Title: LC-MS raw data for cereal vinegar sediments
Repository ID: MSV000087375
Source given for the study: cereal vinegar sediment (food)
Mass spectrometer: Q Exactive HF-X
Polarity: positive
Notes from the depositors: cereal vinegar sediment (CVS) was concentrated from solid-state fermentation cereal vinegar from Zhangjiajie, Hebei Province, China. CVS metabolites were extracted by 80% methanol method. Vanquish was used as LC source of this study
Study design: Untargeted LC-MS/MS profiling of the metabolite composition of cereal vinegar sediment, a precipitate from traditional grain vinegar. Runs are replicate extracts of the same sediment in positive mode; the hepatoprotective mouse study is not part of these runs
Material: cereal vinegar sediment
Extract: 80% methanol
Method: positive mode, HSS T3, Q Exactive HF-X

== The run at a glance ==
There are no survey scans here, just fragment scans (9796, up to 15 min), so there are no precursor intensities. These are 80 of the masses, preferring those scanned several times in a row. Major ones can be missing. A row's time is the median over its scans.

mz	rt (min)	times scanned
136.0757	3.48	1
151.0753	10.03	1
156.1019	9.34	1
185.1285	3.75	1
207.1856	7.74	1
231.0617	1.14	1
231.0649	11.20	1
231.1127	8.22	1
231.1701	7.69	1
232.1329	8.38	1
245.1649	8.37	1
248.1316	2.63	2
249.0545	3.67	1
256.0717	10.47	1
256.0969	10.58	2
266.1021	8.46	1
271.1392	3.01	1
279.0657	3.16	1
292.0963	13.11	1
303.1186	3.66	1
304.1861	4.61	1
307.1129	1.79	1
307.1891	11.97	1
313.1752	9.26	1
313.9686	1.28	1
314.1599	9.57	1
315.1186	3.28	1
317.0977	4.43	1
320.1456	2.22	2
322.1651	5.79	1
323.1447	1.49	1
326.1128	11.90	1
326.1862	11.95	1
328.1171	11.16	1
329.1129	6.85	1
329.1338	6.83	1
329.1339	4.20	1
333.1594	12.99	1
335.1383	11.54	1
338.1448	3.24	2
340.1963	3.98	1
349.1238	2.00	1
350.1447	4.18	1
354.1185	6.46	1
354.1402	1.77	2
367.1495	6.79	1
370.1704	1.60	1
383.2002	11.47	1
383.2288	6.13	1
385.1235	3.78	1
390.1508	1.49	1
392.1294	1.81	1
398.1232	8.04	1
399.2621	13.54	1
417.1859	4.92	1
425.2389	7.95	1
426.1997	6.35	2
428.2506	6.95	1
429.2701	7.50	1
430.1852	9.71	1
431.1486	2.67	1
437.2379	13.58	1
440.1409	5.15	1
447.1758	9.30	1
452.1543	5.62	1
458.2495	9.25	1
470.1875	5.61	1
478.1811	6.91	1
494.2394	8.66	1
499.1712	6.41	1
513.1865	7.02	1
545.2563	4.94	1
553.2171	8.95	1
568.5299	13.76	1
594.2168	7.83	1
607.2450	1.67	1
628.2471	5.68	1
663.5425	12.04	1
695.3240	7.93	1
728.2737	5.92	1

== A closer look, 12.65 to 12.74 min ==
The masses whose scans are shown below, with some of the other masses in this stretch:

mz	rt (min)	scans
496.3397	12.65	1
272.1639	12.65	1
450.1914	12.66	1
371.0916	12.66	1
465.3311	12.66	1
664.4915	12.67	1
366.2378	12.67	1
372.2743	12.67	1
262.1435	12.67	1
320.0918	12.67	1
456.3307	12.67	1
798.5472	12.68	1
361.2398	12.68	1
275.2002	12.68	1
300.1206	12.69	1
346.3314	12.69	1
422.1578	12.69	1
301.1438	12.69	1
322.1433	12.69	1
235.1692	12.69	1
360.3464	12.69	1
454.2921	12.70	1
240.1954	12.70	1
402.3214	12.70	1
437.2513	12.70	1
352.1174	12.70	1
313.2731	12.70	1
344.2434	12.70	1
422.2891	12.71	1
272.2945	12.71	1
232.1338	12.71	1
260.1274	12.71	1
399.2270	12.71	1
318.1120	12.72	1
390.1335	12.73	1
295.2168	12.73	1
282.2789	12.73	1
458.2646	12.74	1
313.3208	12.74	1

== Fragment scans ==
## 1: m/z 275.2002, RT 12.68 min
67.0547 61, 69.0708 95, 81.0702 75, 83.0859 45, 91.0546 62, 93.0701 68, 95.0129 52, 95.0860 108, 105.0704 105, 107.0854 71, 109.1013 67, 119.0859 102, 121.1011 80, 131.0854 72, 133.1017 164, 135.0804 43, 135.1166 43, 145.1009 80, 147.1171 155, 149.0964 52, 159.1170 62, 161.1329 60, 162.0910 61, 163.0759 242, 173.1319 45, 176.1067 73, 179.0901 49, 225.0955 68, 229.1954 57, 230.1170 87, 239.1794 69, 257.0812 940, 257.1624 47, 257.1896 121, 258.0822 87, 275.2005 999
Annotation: Composition C18H27O2+; not identified further.

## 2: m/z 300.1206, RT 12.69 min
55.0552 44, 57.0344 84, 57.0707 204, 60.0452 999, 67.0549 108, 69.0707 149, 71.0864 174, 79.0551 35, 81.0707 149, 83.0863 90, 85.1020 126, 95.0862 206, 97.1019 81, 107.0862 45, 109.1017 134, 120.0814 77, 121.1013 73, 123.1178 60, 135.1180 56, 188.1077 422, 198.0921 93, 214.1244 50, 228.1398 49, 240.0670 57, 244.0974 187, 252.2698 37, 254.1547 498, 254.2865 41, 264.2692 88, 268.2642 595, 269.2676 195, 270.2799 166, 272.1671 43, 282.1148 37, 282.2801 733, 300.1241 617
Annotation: Small ions: 135.1180 C10H15+, 123.1178 C9H15+, 121.1013 C9H13+, 120.0814 C8H10N+, 109.1017 C8H13+, 97.1019 C7H13+, 95.0862 C7H11+, 85.1020 C6H13+, 83.0863 C6H11+, 81.0707 C6H9+, 71.0864 C5H11+, 69.0707 C5H9+, 67.0549 C5H7+, 60.0452 C2H6NO+, 57.0707 C4H9+, 57.0344 C3H5O+. No confident formula. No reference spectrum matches.

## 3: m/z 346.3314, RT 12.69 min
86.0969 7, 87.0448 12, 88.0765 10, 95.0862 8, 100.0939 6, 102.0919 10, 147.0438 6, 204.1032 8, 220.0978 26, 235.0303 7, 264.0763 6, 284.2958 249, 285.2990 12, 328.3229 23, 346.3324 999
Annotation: [M+H]+ of C20H43NO3; a weak lead is 2-[2-(2-hydroxyethoxy)ethyl-tetradecylamino]ethanol, CCCCCCCCCCCCCCN(CCO)CCOCCO or something close to it.
Peak formulas, by exact mass:
- 346.3324 C20H44NO3+ (precursor)
- 328.3229 C20H42NO2+ (H2O lost)
- 284.2958 C18H38NO+ (C2H6O2 lost)
- 102.0919 C5H12NO+
- 87.0448 C4H7O2+

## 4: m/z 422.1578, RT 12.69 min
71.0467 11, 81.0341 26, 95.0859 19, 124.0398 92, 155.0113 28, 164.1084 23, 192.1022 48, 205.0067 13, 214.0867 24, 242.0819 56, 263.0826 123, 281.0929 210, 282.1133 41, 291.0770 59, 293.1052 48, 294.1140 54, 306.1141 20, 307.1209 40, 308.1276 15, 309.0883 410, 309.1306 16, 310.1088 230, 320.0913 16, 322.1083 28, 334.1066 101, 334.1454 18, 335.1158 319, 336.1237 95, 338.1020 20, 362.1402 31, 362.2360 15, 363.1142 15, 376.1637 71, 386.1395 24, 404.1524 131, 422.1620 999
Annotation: Small ions: 164.1084 C10H14NO+, 124.0398 C6H6NO2+, 81.0341 C5H5O+. No confident formula. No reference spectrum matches.

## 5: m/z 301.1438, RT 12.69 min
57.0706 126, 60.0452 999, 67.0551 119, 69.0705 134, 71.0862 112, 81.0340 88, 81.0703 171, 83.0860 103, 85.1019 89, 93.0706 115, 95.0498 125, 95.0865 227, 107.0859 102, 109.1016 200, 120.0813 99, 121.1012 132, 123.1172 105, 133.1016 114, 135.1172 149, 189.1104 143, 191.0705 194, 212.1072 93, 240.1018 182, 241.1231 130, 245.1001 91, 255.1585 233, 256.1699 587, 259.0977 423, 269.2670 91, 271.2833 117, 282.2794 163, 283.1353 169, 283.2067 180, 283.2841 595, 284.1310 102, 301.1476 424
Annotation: Tentative composition C18H21O4+. Another ion of the same compound would help confirm this.

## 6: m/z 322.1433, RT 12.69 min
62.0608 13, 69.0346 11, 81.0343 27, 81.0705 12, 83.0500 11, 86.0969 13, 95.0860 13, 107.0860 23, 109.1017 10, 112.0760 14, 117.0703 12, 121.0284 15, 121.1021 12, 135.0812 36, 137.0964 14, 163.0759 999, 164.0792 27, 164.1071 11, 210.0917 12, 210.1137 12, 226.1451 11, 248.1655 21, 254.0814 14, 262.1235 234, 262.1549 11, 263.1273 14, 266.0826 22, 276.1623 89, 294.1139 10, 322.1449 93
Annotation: Losses from the precursor: C2H4O2 to 262.1235. Formula candidates: C20H20NO3+ 0.77. If C20H20NO3+: fragments: 262.1235 C18H16NO+, 163.0759 C10H11O2+. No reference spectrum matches.

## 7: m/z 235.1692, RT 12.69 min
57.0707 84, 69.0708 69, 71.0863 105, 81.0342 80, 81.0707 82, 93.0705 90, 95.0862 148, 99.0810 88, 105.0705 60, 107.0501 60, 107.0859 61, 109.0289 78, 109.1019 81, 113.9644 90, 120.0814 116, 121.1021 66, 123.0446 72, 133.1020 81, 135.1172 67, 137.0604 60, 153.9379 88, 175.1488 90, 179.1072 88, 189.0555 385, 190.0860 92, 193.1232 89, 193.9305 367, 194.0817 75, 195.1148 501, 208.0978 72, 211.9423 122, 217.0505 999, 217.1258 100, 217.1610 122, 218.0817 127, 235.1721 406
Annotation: Small ions: 135.1172 C10H15+, 133.1020 C10H13+, 123.0446 C7H7O2+, 121.1021 C9H13+, 109.1019 C8H13+, 109.0289 C6H5O2+, 107.0859 C8H11+, 107.0501 C7H7O+, 105.0705 C8H9+, 99.0810 C6H11O+, 95.0862 C7H11+, 93.0705 C7H9+, 81.0707 C6H9+, 81.0342 C5H5O+, 71.0863 C5H11+, 69.0708 C5H9+, 57.0707 C4H9+. No confident formula. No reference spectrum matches.

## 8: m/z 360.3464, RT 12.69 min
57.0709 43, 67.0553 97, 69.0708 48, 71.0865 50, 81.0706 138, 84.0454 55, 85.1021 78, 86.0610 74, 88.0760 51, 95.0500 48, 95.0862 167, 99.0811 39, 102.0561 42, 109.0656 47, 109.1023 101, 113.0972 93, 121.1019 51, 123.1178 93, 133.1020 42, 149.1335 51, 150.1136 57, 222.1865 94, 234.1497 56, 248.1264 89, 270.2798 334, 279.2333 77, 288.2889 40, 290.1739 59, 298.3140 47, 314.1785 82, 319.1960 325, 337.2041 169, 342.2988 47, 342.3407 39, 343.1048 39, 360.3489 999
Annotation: Small ions: 150.1136 C6H16NO3+, 149.1335 C11H17+, 133.1020 C10H13+, 123.1178 C9H15+, 121.1019 C9H13+, 113.0972 C7H13O+, 109.1023 C8H13+, 109.0656 C7H9O+, 99.0811 C6H11O+, 95.0862 C7H11+, 95.0500 C6H7O+, 88.0760 C4H10NO+, 86.0610 C4H8NO+, 85.1021 C6H13+, 84.0454 C4H6NO+, 81.0706 C6H9+. Commonly read as 84.0454 (glutamate or glutamine fragment), though other structures fit. No confident formula. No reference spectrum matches.

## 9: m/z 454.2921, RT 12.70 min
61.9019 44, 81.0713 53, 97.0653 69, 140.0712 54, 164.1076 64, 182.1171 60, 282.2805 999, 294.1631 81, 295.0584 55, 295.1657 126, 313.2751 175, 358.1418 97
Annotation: Tentative composition C21H45NO7P+. Likely class: Glycerophospholipids.
Peak formulas, by exact mass:
- 313.2751 C19H37O3+
- 282.2805 C18H36NO+
- 164.1076 C10H14NO+
- 140.0712 C7H10NO2+
- 97.0653 C6H9O+

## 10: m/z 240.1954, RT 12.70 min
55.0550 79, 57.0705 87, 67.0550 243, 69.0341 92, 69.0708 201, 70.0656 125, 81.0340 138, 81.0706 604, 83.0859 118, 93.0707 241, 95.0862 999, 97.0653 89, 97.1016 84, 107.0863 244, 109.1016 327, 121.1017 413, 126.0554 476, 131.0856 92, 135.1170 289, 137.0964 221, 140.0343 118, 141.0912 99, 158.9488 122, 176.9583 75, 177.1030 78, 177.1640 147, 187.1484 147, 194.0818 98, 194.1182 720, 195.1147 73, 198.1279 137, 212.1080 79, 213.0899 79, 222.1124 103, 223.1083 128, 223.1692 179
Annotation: Composition C14H26NO2+; not identified further.
Peak formulas, by exact mass:
- 187.1484 C14H19+ (2 H2O + NH3 lost)
- 177.1640 C13H21+ (CH5NO2 lost)
- 141.0912 C8H13O2+ (C6H13N lost)
- 137.0964 C9H13O+
- 135.1170 C10H15+
- 131.0856 C10H11+
- 121.1017 C9H13+
- 109.1016 C8H13+
- 107.0863 C8H11+
- 97.1016 C7H13+
- 97.0653 C6H9O+
- 95.0862 C7H11+
- 93.0707 C7H9+
- 83.0859 C6H11+
- 81.0706 C6H9+
- 81.0340 C5H5O+
- 69.0708 C5H9+
- 69.0341 C4H5O+
- 67.0550 C5H7+
- 57.0705 C4H9+
- 55.0550 C4H7+

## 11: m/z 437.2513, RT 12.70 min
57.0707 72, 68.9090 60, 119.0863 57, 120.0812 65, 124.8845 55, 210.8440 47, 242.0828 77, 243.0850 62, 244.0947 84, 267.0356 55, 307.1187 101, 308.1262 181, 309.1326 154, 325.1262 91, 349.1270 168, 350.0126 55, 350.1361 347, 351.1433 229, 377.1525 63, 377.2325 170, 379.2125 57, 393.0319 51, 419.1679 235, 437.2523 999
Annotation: Losses from the precursor: C2H4O2 to 377.2325. Small ions: 120.0812 C8H10N+, 119.0863 C9H11+, 57.0707 C4H9+. Commonly read as 120.0812 (phenylalanine immonium), though other structures fit. No confident formula. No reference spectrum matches.

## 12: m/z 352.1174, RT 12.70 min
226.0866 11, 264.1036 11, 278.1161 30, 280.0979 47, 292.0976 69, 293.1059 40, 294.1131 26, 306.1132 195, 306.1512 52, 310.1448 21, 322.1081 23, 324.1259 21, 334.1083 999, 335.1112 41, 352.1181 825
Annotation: Tentative composition C20H18NO5+.
Peak formulas, by exact mass:
- 352.1181 C20H18NO5+ (precursor)
- 334.1083 C20H16NO4+ (H2O lost)
- 306.1132 C19H16NO3+ (CH2O2 lost)
- 292.0976 C18H14NO3+ (C2H4O2 lost)
- 280.0979 C17H14NO3+ (C3H4O2 lost)

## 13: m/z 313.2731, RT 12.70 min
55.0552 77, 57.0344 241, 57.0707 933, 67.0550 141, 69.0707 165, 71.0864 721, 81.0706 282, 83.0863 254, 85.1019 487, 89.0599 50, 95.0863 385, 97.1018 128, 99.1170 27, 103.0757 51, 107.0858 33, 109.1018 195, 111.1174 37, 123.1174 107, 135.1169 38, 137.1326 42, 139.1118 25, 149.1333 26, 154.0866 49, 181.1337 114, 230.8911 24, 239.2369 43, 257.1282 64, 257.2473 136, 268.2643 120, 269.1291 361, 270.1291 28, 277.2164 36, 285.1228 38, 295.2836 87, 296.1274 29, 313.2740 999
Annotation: Composition C19H37O3+; not identified further. Likely class: Glycerolipids.
Peak formulas, by exact mass:
- 313.2740 C19H37O3+ (precursor)
- 137.1326 C10H17+
- 135.1169 C10H15+
- 123.1174 C9H15+
- 111.1174 C8H15+
- 109.1018 C8H13+
- 103.0757 C5H11O2+
- 97.1018 C7H13+
- 95.0863 C7H11+
- 85.1019 C6H13+
- 83.0863 C6H11+
- 81.0706 C6H9+
- 71.0864 C5H11+
- 69.0707 C5H9+
- 67.0550 C5H7+
- 57.0707 C4H9+
- 57.0344 C3H5O+
- 55.0552 C4H7+

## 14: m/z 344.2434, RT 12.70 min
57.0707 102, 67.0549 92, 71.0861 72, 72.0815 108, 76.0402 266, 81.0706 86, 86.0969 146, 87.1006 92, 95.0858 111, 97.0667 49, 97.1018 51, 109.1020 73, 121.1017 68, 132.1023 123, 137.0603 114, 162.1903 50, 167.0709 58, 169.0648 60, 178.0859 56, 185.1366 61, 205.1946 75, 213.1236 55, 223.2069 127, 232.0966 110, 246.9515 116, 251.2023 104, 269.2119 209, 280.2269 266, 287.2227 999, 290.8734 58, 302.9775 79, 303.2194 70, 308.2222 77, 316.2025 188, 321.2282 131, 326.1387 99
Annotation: Likely formula C18H33NO5 ([M+H]+, ion C18H34NO5+). Likely class: Carboxylic acids and derivatives.
Chance of each structure for C18H33NO5 [M+H]+:
- 16-(carboxymethylamino)-16-oxohexadecanoic acid, O=C(O)CCCCCCCCCCCCCCC(=O)NCC(=O)O (in silico) (10%)
- other (90%)
Peak formulas, by exact mass:
- 308.2222 C18H30NO3+ (2 H2O lost)
- 287.2227 C16H31O4+ (C2H3NO lost)
- 269.2119 C16H29O3+ (C2H5NO2 lost)
- 251.2023 C16H27O2+ (C2H7NO3 lost)
- 223.2069 C15H27O+
- 169.0648 C12H9O+
- 167.0709 C9H11O3+
- 137.0603 C8H9O2+
- 132.1023 C6H14NO2+
- 121.1017 C9H13+
- 109.1020 C8H13+
- 97.1018 C7H13+
- 95.0858 C7H11+
- 86.0969 C5H12N+
- 81.0706 C6H9+
- 76.0402 C2H6NO2+
- 72.0815 C4H10N+
- 71.0861 C5H11+
- 67.0549 C5H7+
- 57.0707 C4H9+

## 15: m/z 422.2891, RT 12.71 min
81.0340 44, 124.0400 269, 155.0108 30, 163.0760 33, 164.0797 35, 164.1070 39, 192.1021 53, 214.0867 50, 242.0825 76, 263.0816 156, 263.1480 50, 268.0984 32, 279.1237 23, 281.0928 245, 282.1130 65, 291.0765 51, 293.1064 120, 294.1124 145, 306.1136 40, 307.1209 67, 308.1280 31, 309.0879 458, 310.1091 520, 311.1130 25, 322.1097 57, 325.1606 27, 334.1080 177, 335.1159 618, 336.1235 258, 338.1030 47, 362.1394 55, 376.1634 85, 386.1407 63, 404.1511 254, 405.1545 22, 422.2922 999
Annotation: Small ions: 124.0400 C6H6NO2+, 81.0340 C5H5O+. No confident formula. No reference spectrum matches.

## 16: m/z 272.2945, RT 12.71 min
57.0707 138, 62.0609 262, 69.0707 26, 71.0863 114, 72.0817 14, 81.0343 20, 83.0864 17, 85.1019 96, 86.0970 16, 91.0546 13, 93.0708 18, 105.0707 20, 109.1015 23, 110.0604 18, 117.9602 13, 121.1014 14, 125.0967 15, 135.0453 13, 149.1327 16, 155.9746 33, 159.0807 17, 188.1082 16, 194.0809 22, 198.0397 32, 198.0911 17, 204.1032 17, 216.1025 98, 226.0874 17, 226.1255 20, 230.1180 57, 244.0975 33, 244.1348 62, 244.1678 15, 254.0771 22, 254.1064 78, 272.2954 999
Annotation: Likely formula C17H37NO ([M+H]+, ion C17H38NO+).
Peak formulas, by exact mass:
- 272.2954 C17H38NO+ (precursor)
- 109.1015 C8H13+
- 86.0970 C5H12N+
- 85.1019 C6H13+
- 83.0864 C6H11+
- 72.0817 C4H10N+
- 71.0863 C5H11+
- 69.0707 C5H9+
- 62.0609 C2H8NO+
- 57.0707 C4H9+

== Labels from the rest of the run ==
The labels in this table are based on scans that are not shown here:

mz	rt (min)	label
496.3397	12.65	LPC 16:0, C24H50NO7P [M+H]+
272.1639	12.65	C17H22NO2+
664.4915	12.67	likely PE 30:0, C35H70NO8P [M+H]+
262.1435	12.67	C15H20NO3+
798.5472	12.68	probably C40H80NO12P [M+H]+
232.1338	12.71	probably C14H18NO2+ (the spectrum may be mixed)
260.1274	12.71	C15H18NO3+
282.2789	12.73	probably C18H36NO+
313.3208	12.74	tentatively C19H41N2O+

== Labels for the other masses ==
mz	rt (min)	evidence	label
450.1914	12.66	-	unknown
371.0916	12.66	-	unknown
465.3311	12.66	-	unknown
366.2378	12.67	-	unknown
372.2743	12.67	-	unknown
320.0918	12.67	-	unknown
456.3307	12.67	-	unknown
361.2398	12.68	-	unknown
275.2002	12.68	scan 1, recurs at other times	probably C18H27O2+ (perhaps background, or a peak's tail)
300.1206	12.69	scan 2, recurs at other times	unknown (perhaps background, or a peak's tail)
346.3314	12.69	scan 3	tentatively 2-[2-(2-hydroxyethoxy)ethyl-tetradecylamino]ethanol or an isomer, C20H43NO3 [M+H]+, usually a lab contaminant
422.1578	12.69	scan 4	unknown
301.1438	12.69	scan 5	tentatively C18H21O4+
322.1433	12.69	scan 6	unknown
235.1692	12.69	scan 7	unknown
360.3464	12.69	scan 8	unknown
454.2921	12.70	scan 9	tentatively C21H45NO7P+
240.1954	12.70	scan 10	C14H26NO2+
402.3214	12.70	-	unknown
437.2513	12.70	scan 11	unknown
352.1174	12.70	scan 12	tentatively C20H18NO5+
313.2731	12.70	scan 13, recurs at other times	C19H37O3+ (perhaps background, or a peak's tail)
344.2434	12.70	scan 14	probably C18H33NO5 [M+H]+
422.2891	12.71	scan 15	unknown
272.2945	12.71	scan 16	probably C17H37NO [M+H]+
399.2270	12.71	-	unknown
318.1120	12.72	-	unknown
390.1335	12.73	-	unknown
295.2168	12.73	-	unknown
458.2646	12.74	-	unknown